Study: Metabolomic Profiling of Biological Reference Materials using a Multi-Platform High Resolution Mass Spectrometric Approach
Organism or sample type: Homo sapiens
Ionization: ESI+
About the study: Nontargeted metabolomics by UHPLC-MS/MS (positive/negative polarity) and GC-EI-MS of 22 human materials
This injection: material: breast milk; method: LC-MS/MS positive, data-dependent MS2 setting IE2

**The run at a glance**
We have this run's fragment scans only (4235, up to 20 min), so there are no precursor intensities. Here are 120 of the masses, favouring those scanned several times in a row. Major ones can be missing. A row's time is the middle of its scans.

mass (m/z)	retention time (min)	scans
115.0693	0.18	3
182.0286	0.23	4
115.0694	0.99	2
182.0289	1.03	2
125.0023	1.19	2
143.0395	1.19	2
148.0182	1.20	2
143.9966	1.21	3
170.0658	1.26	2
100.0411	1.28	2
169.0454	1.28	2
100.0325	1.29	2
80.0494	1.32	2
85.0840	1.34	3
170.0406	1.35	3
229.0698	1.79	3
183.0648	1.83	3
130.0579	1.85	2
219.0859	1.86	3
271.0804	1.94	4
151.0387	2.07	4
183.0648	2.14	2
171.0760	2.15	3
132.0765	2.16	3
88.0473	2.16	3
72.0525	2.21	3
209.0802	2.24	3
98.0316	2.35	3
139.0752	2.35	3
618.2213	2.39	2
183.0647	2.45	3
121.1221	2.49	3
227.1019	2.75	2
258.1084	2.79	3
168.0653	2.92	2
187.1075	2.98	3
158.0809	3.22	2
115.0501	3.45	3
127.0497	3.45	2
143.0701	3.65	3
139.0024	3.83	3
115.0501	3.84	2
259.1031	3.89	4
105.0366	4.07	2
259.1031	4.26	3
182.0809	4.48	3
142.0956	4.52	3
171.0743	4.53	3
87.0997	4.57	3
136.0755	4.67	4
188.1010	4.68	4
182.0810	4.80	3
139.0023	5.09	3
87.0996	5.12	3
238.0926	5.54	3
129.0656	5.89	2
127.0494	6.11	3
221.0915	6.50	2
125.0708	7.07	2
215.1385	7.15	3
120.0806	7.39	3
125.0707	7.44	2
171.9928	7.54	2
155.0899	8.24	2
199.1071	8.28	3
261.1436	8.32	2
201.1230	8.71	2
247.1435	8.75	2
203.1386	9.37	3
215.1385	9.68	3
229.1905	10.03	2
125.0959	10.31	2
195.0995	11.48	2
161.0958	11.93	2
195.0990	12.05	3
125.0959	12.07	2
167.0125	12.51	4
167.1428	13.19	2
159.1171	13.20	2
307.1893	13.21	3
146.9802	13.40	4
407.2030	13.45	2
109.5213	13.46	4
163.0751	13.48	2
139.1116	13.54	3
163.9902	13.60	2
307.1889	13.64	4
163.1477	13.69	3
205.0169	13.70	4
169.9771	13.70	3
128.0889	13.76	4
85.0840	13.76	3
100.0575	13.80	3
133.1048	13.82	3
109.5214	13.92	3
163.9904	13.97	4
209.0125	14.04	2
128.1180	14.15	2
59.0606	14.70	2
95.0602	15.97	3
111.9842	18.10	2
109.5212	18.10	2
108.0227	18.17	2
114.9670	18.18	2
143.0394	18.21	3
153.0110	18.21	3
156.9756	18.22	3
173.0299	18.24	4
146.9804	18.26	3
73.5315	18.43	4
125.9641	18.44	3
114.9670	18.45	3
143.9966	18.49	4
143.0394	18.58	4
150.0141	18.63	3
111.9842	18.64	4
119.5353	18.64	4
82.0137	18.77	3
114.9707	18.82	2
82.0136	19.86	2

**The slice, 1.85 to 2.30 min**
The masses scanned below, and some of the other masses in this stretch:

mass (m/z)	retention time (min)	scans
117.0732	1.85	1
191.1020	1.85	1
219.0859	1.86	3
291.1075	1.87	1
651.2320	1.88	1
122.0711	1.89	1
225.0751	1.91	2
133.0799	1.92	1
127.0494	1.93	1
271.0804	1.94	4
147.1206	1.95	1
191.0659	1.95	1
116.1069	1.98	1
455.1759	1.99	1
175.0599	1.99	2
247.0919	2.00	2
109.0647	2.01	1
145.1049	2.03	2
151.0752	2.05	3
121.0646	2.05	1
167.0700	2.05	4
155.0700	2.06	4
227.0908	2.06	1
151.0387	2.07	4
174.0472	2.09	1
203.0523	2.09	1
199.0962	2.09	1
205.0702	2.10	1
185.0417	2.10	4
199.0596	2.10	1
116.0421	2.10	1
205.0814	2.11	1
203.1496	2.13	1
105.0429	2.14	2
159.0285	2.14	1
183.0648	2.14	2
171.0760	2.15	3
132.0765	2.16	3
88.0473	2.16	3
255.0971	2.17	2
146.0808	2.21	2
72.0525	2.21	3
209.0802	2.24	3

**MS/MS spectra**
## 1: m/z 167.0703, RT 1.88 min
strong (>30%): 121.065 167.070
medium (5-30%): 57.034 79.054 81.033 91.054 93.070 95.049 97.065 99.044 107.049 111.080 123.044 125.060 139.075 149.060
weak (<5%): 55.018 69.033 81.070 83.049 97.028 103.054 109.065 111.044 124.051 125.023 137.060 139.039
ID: The ion is C9H11O3+. Confidence 1.00.
Peaks: 55.018: C3H3O+ (C6H8O2 lost); 57.034: C3H5O+ (C6H6O2 lost); 69.033: C4H5O+ (C5H6O2 lost); 79.054: C6H7+ (C3H4O3 lost); 81.033: C5H5O+ (C4H6O2 lost); 81.070: C6H9+ (C3H2O3 lost); 83.049: C5H7O+ (C4H4O2 lost); 91.054: C7H7+ (C2H4O3 lost); 93.070: C7H9+ (C2H2O3 lost); 95.049: C6H7O+ (C3H4O2 lost); 97.028: C5H5O2+ (C4H6O lost); 97.065: C6H9O+ (C3H2O2 lost); 99.044: C5H7O2+ (C4H4O lost); 103.054: C8H7+ (CH2O2 + H2O lost); 107.049: C7H7O+ (C2H4O2 lost); 109.065: C7H9O+ (C2H2O2 lost); 111.044: C6H7O2+ (C3H4O lost); 111.080: C7H11O+ (C2O2 lost); 121.065: C8H9O+ (CH2O2 lost); 123.044: C7H7O2+ (C2H4O lost); 125.023: C6H5O3+ (C3H6 lost); 125.060: C7H9O2+ (C2H2O lost); 137.060: C8H9O2+ (CH2O lost); 139.039: C7H7O3+ (C2H4 lost); 139.075: C8H11O2+ (CO lost); 149.060: C9H9O2+ (H2O lost); 167.070: C9H11O3+ (precursor)

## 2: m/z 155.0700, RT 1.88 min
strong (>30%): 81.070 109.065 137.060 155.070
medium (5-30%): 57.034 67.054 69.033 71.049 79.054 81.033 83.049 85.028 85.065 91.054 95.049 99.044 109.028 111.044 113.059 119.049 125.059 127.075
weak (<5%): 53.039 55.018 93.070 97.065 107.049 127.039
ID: The ion is C8H11O3+. Confidence 1.00.
Peaks: 53.039: C4H5+ (C4H6O3 lost); 55.018: C3H3O+ (C5H8O2 lost); 57.034: C3H5O+ (C5H6O2 lost); 67.054: C5H7+ (C3H4O3 lost); 69.033: C4H5O+ (C4H6O2 lost); 71.049: C4H7O+ (C4H4O2 lost); 79.054: C6H7+ (C2H4O3 lost); 81.033: C5H5O+ (C3H6O2 lost); 81.070: C6H9+ (C2H2O3 lost); 83.049: C5H7O+ (C3H4O2 lost); 85.028: C4H5O2+ (C4H6O lost); 85.065: C5H9O+ (C3H2O2 lost); 91.054: C7H7+ (CH2O2 + H2O lost); 93.070: C7H9+ (CH2O3 lost); 95.049: C6H7O+ (C2H4O2 lost); 97.065: C6H9O+ (C2H2O2 lost); 99.044: C5H7O2+ (C3H4O lost); 109.028: C6H5O2+ (C2H6O lost); 109.065: C7H9O+ (CH2O2 lost); 111.044: C6H7O2+ (C2H4O lost); 113.059: C6H9O2+ (C2H2O lost); 119.049: C8H7O+ (2 H2O lost); 125.059: C7H9O2+ (CH2O lost); 127.039: C6H7O3+ (C2H4 lost); 127.075: C7H11O2+ (CO lost); 137.060: C8H9O2+ (H2O lost); 155.070: C8H11O3+ (precursor)

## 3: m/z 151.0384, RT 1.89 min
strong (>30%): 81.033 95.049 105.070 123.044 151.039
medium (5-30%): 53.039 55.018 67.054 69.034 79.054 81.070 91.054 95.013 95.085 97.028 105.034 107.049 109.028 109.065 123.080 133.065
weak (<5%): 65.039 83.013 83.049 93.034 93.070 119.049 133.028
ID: The ion is C8H7O3+. Confidence 0.99.
Peaks: 53.039: C4H5+ (C4H2O3 lost); 55.018: C3H3O+ (C5H4O2 lost); 65.039: C5H5+ (C3H2O3 lost); 67.054: C5H7+ (C3O3 lost); 69.034: C4H5O+ (C4H2O2 lost); 79.054: C6H7+ (C2O3 lost); 81.033: C5H5O+ (C3H2O2 lost); 83.013: C4H3O2+ (C4H4O lost); 93.034: C6H5O+ (C2H2O2 lost); 95.013: C5H3O2+ (C3H4O lost); 95.049: C6H7O+ (C2O2 lost); 97.028: C5H5O2+ (C3H2O lost); 105.034: C7H5O+ (CH2O2 lost); 107.049: C7H7O+ (CO2 lost); 109.028: C6H5O2+ (C2H2O lost); 123.044: C7H7O2+ (CO lost); 133.028: C8H5O2+ (H2O lost); 151.039: C8H7O3+ (precursor)

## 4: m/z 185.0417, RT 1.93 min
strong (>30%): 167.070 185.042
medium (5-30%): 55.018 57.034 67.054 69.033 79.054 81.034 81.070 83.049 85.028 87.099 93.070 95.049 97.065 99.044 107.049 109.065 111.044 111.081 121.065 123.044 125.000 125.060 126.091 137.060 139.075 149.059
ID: Ion formula probably C6H10NaO5+.

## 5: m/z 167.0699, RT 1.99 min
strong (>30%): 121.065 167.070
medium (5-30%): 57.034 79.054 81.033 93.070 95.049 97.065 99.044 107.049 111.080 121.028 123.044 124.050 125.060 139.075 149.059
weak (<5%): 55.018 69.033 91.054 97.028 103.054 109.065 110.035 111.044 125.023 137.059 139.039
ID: The ion is C9H11O3+. Confidence 1.00.
Peaks: 55.018: C3H3O+ (C6H8O2 lost); 57.034: C3H5O+ (C6H6O2 lost); 69.033: C4H5O+ (C5H6O2 lost); 79.054: C6H7+ (C3H4O3 lost); 81.033: C5H5O+ (C4H6O2 lost); 91.054: C7H7+ (C2H4O3 lost); 93.070: C7H9+ (C2H2O3 lost); 95.049: C6H7O+ (C3H4O2 lost); 97.028: C5H5O2+ (C4H6O lost); 97.065: C6H9O+ (C3H2O2 lost); 99.044: C5H7O2+ (C4H4O lost); 103.054: C8H7+ (CH2O2 + H2O lost); 107.049: C7H7O+ (C2H4O2 lost); 109.065: C7H9O+ (C2H2O2 lost); 111.044: C6H7O2+ (C3H4O lost); 111.080: C7H11O+ (C2O2 lost); 121.028: C7H5O2+ (C2H6O lost); 121.065: C8H9O+ (CH2O2 lost); 123.044: C7H7O2+ (C2H4O lost); 125.023: C6H5O3+ (C3H6 lost); 125.060: C7H9O2+ (C2H2O lost); 137.059: C8H9O2+ (CH2O lost); 139.039: C7H7O3+ (C2H4 lost); 139.075: C8H11O2+ (CO lost); 149.059: C9H9O2+ (H2O lost); 167.070: C9H11O3+ (precursor)

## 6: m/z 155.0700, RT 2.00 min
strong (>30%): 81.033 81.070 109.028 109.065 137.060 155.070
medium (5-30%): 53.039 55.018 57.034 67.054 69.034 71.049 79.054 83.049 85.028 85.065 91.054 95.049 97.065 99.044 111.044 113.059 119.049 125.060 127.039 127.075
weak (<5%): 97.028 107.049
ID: The ion is C8H11O3+. Confidence 1.00.
Peaks: 53.039: C4H5+ (C4H6O3 lost); 55.018: C3H3O+ (C5H8O2 lost); 57.034: C3H5O+ (C5H6O2 lost); 67.054: C5H7+ (C3H4O3 lost); 69.034: C4H5O+ (C4H6O2 lost); 71.049: C4H7O+ (C4H4O2 lost); 79.054: C6H7+ (C2H4O3 lost); 81.033: C5H5O+ (C3H6O2 lost); 81.070: C6H9+ (C2H2O3 lost); 83.049: C5H7O+ (C3H4O2 lost); 85.028: C4H5O2+ (C4H6O lost); 85.065: C5H9O+ (C3H2O2 lost); 91.054: C7H7+ (CH2O2 + H2O lost); 95.049: C6H7O+ (C2H4O2 lost); 97.028: C5H5O2+ (C3H6O lost); 97.065: C6H9O+ (C2H2O2 lost); 99.044: C5H7O2+ (C3H4O lost); 107.049: C7H7O+ (CH4O2 lost); 109.028: C6H5O2+ (C2H6O lost); 109.065: C7H9O+ (CH2O2 lost); 111.044: C6H7O2+ (C2H4O lost); 113.059: C6H9O2+ (C2H2O lost); 119.049: C8H7O+ (2 H2O lost); 125.060: C7H9O2+ (CH2O lost); 127.039: C6H7O3+ (C2H4 lost); 127.075: C7H11O2+ (CO lost); 137.060: C8H9O2+ (H2O lost); 155.070: C8H11O3+ (precursor)

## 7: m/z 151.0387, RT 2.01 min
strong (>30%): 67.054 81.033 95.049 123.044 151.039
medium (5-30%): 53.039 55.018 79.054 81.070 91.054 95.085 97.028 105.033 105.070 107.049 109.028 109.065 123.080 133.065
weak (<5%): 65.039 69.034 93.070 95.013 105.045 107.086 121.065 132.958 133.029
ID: The ion is C8H7O3+. Confidence 0.99.
Peaks: 53.039: C4H5+ (C4H2O3 lost); 55.018: C3H3O+ (C5H4O2 lost); 65.039: C5H5+ (C3H2O3 lost); 67.054: C5H7+ (C3O3 lost); 69.034: C4H5O+ (C4H2O2 lost); 79.054: C6H7+ (C2O3 lost); 81.033: C5H5O+ (C3H2O2 lost); 95.013: C5H3O2+ (C3H4O lost); 95.049: C6H7O+ (C2O2 lost); 97.028: C5H5O2+ (C3H2O lost); 105.033: C7H5O+ (CH2O2 lost); 107.049: C7H7O+ (CO2 lost); 109.028: C6H5O2+ (C2H2O lost); 123.044: C7H7O2+ (CO lost); 133.029: C8H5O2+ (H2O lost); 151.039: C8H7O3+ (precursor)

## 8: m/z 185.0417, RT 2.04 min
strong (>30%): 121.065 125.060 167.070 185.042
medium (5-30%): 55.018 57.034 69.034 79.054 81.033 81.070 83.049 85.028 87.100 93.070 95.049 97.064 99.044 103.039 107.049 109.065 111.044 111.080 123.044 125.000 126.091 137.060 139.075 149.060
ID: Ion formula probably C6H10NaO5+.

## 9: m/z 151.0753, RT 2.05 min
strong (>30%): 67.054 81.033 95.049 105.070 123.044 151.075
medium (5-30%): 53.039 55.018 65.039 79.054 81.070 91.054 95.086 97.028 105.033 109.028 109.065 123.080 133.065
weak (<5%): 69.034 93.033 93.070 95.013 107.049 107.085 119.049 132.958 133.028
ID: The ion is C9H11O2+. Confidence 1.00.
Peaks: 53.039: C4H5+ (C5H6O2 lost); 55.018: C3H3O+ (C6H8O lost); 65.039: C5H5+ (C4H6O2 lost); 67.054: C5H7+ (C4H4O2 lost); 69.034: C4H5O+ (C5H6O lost); 79.054: C6H7+ (C3H4O2 lost); 81.033: C5H5O+ (C4H6O lost); 81.070: C6H9+ (C3H2O2 lost); 91.054: C7H7+ (C2H4O2 lost); 93.033: C6H5O+ (C3H6O lost); 93.070: C7H9+ (C2H2O2 lost); 95.013: C5H3O2+ (C4H8 lost); 95.049: C6H7O+ (C3H4O lost); 95.086: C7H11+ (C2O2 lost); 97.028: C5H5O2+ (C4H6 lost); 105.033: C7H5O+ (C2H6O lost); 105.070: C8H9+ (CH2O2 lost); 107.049: C7H7O+ (C2H4O lost); 109.028: C6H5O2+ (C3H6 lost); 109.065: C7H9O+ (C2H2O lost); 119.049: C8H7O+ (CH4O lost); 123.044: C7H7O2+ (C2H4 lost); 123.080: C8H11O+ (CO lost); 133.065: C9H9O+ (H2O lost); 151.075: C9H11O2+ (precursor)

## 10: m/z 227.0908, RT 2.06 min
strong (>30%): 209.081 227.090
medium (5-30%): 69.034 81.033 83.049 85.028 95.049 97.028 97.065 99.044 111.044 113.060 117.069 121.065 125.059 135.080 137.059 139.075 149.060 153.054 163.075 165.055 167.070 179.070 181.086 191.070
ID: The ion is C11H15O5+. Confidence 0.97.
Peaks: 69.034: C4H5O+ (C7H10O4 lost); 81.033: C5H5O+ (C6H10O4 lost); 83.049: C5H7O+ (C6H8O4 lost); 85.028: C4H5O2+ (C7H10O3 lost); 95.049: C6H7O+ (C5H8O4 lost); 97.028: C5H5O2+ (C6H10O3 lost); 97.065: C6H9O+ (C5H6O4 lost); 99.044: C5H7O2+ (C6H8O3 lost); 111.044: C6H7O2+ (C5H8O3 lost); 113.060: C6H9O2+ (C5H6O3 lost); 117.069: C9H9+ (C2H6O5 lost); 121.065: C8H9O+ (C3H6O4 lost); 125.059: C7H9O2+ (C4H6O3 lost); 135.080: C9H11O+ (C2H4O4 lost); 137.059: C8H9O2+ (C3H6O3 lost); 139.075: C8H11O2+ (C3H4O3 lost); 149.060: C9H9O2+ (C2H6O3 lost); 153.054: C8H9O3+ (C3H6O2 lost); 163.075: C10H11O2+ (CH2O2 + H2O lost); 165.055: C9H9O3+ (C2H6O2 lost); 167.070: C9H11O3+ (C2H4O2 lost); 179.070: C10H11O3+ (CH4O2 lost); 181.086: C10H13O3+ (CH2O2 lost); 191.070: C11H11O3+ (2 H2O lost); 209.081: C11H13O4+ (H2O lost); 227.090: C11H15O5+ (precursor)

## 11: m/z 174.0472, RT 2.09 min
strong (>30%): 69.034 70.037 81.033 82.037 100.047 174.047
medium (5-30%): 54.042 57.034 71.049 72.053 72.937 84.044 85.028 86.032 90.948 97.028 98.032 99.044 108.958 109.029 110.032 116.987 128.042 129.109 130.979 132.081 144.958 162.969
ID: The ion is C7H9O5+. What was isolated is the M+1 isotope of that ion.

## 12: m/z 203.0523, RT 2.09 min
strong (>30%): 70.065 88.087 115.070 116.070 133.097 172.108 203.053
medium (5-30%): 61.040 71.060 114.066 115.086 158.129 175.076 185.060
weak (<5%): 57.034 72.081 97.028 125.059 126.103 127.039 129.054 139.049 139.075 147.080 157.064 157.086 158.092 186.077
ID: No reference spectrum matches. No formula scored well. By mass alone: 71.060 C3H7N2+.

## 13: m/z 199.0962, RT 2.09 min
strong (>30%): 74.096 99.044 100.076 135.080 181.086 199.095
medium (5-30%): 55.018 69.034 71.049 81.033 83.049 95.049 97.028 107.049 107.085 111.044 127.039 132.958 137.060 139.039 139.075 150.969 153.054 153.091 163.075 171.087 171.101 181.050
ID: The ion is C10H15O4+. Confidence 0.99.
Peaks: 55.018: C3H3O+ (C7H12O3 lost); 69.034: C4H5O+ (C6H10O3 lost); 71.049: C4H7O+ (C6H8O3 lost); 81.033: C5H5O+ (C5H10O3 lost); 83.049: C5H7O+ (C5H8O3 lost); 95.049: C6H7O+ (C4H8O3 lost); 97.028: C5H5O2+ (C5H10O2 lost); 99.044: C5H7O2+ (C5H8O2 lost); 107.049: C7H7O+ (C3H8O3 lost); 107.085: C8H11+ (C2H4O4 lost); 111.044: C6H7O2+ (C4H8O2 lost); 127.039: C6H7O3+ (C4H8O lost); 135.080: C9H11O+ (CH2O2 + H2O lost); 137.060: C8H9O2+ (C2H6O2 lost); 139.039: C7H7O3+ (C3H8O lost); 139.075: C8H11O2+ (C2H4O2 lost); 153.054: C8H9O3+ (C2H6O lost); 153.091: C9H13O2+ (CH2O2 lost); 163.075: C10H11O2+ (2 H2O lost); 171.101: C9H15O3+ (CO lost); 181.086: C10H13O3+ (H2O lost); 199.095: C10H15O4+ (precursor)
Candidates for C10H14O4 [M+H]+, with the chance of each: CC1OC=C2C(=O)OCCC2C1CO: 0.10; Stagonolide d, CC1OC(=O)CCC(O)C=CC2OC12: 0.08; not listed: 0.82

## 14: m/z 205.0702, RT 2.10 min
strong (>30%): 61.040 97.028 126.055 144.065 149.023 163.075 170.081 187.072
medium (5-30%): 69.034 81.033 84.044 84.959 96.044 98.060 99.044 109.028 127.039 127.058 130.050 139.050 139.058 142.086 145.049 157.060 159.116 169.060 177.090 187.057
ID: Ion formula probably C8H13O6+.

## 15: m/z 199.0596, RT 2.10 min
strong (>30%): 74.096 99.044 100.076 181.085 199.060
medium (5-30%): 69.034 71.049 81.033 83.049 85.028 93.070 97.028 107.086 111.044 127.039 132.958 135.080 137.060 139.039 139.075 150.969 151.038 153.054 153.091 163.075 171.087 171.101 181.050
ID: Ion formula probably C9H11O5+.

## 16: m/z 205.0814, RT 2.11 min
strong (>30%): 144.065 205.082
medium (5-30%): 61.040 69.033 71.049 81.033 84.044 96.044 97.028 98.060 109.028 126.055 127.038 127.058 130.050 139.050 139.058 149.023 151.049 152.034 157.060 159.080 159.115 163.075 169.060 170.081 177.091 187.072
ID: The ion is C7H13N2O5+. Confidence 0.99.
Peaks: 69.033: C4H5O+ (C3H8N2O4 lost); 71.049: C4H7O+ (C3H6N2O4 lost); 81.033: C5H5O+ (C2H8N2O4 lost); 84.044: C4H6NO+ (C3H7NO4 lost); 96.044: C5H6NO+ (C2H7NO4 lost); 97.028: C5H5O2+ (C2H8N2O3 lost); 98.060: C5H8NO+ (C2H5NO4 lost); 109.028: C6H5O2+; 126.055: C6H8NO2+ (CH5NO3 lost); 127.038: C6H7O3+ (CH6N2O2 lost); 130.050: C5H8NO3+ (C2H5NO2 lost); 139.050: C6H7N2O2+; 144.065: C6H10NO3+ (CH3NO2 lost); 151.049: C7H7N2O2+ (3 H2O lost); 152.034: C7H6NO3+ (2 H2O + NH3 lost); 157.060: C6H9N2O3+ (CH4O2 lost); 169.060: C7H9N2O3+ (2 H2O lost); 187.072: C7H11N2O4+ (H2O lost); 205.082: C7H13N2O5+ (precursor)
Candidates, with the chance of each: Trehalamine, N=C1NC2C(O1)C(O)C(O)C2(O)CO as [M+H]+: 0.14; NC(=O)NC1OC(CO)C(O)C(O)C1O as [M+H-H2O]+: 0.04; 6-(hydroxymethyl)-2-methyl-4,5-dinitrosooxan-3-ol, CC1OC(CO)C(N=O)C(N=O)C1O as [M+H]+: 0.03; not listed: 0.79

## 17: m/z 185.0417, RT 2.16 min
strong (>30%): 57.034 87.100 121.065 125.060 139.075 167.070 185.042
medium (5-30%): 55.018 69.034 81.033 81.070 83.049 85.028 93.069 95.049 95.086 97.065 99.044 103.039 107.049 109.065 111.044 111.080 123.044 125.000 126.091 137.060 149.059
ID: Ion formula probably C6H10NaO5+.

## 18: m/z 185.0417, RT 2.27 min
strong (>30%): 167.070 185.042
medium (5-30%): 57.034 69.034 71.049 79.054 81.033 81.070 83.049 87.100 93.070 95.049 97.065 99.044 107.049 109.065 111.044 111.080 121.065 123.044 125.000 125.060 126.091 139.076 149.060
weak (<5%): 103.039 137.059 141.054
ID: Ion formula probably C6H10NaO5+.

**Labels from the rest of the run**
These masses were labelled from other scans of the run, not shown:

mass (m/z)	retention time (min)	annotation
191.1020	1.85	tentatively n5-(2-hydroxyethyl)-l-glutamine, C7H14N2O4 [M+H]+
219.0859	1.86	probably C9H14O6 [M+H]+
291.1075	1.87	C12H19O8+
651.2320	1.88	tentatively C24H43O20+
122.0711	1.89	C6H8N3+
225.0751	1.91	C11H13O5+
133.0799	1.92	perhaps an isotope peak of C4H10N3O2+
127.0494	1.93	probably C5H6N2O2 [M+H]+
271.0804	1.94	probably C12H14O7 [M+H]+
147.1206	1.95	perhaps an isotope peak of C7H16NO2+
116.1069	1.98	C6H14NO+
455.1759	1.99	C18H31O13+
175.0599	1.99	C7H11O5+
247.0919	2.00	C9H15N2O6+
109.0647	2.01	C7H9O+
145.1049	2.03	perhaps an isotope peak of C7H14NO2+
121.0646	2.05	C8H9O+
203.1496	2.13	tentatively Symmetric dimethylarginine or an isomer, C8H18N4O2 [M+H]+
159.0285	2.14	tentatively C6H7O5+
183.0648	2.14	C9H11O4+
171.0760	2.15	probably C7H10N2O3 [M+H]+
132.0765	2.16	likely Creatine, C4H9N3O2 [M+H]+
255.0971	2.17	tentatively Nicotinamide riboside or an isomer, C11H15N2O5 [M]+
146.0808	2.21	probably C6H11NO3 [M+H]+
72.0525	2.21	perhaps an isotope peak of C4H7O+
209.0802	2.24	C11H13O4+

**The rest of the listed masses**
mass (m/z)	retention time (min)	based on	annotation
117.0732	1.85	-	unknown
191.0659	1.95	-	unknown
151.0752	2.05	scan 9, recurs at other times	C9H11O2+ (perhaps background, or a peak's tail)
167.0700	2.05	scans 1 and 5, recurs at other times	C9H11O3+ (perhaps background, or a peak's tail)
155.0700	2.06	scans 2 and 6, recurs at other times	C8H11O3+ (perhaps background, or a peak's tail)
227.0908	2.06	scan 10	C11H15O5+
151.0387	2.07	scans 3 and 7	C8H7O3+
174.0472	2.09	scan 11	perhaps an isotope peak of C7H9O5+
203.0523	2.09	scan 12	unknown
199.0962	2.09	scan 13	C10H15O4+
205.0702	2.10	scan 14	tentatively C8H13O6+
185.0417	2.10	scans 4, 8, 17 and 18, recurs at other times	tentatively C6H10NaO5+ (perhaps background, or a peak's tail)
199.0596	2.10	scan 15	tentatively C9H11O5+
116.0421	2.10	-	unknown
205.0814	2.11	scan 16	C7H13N2O5+
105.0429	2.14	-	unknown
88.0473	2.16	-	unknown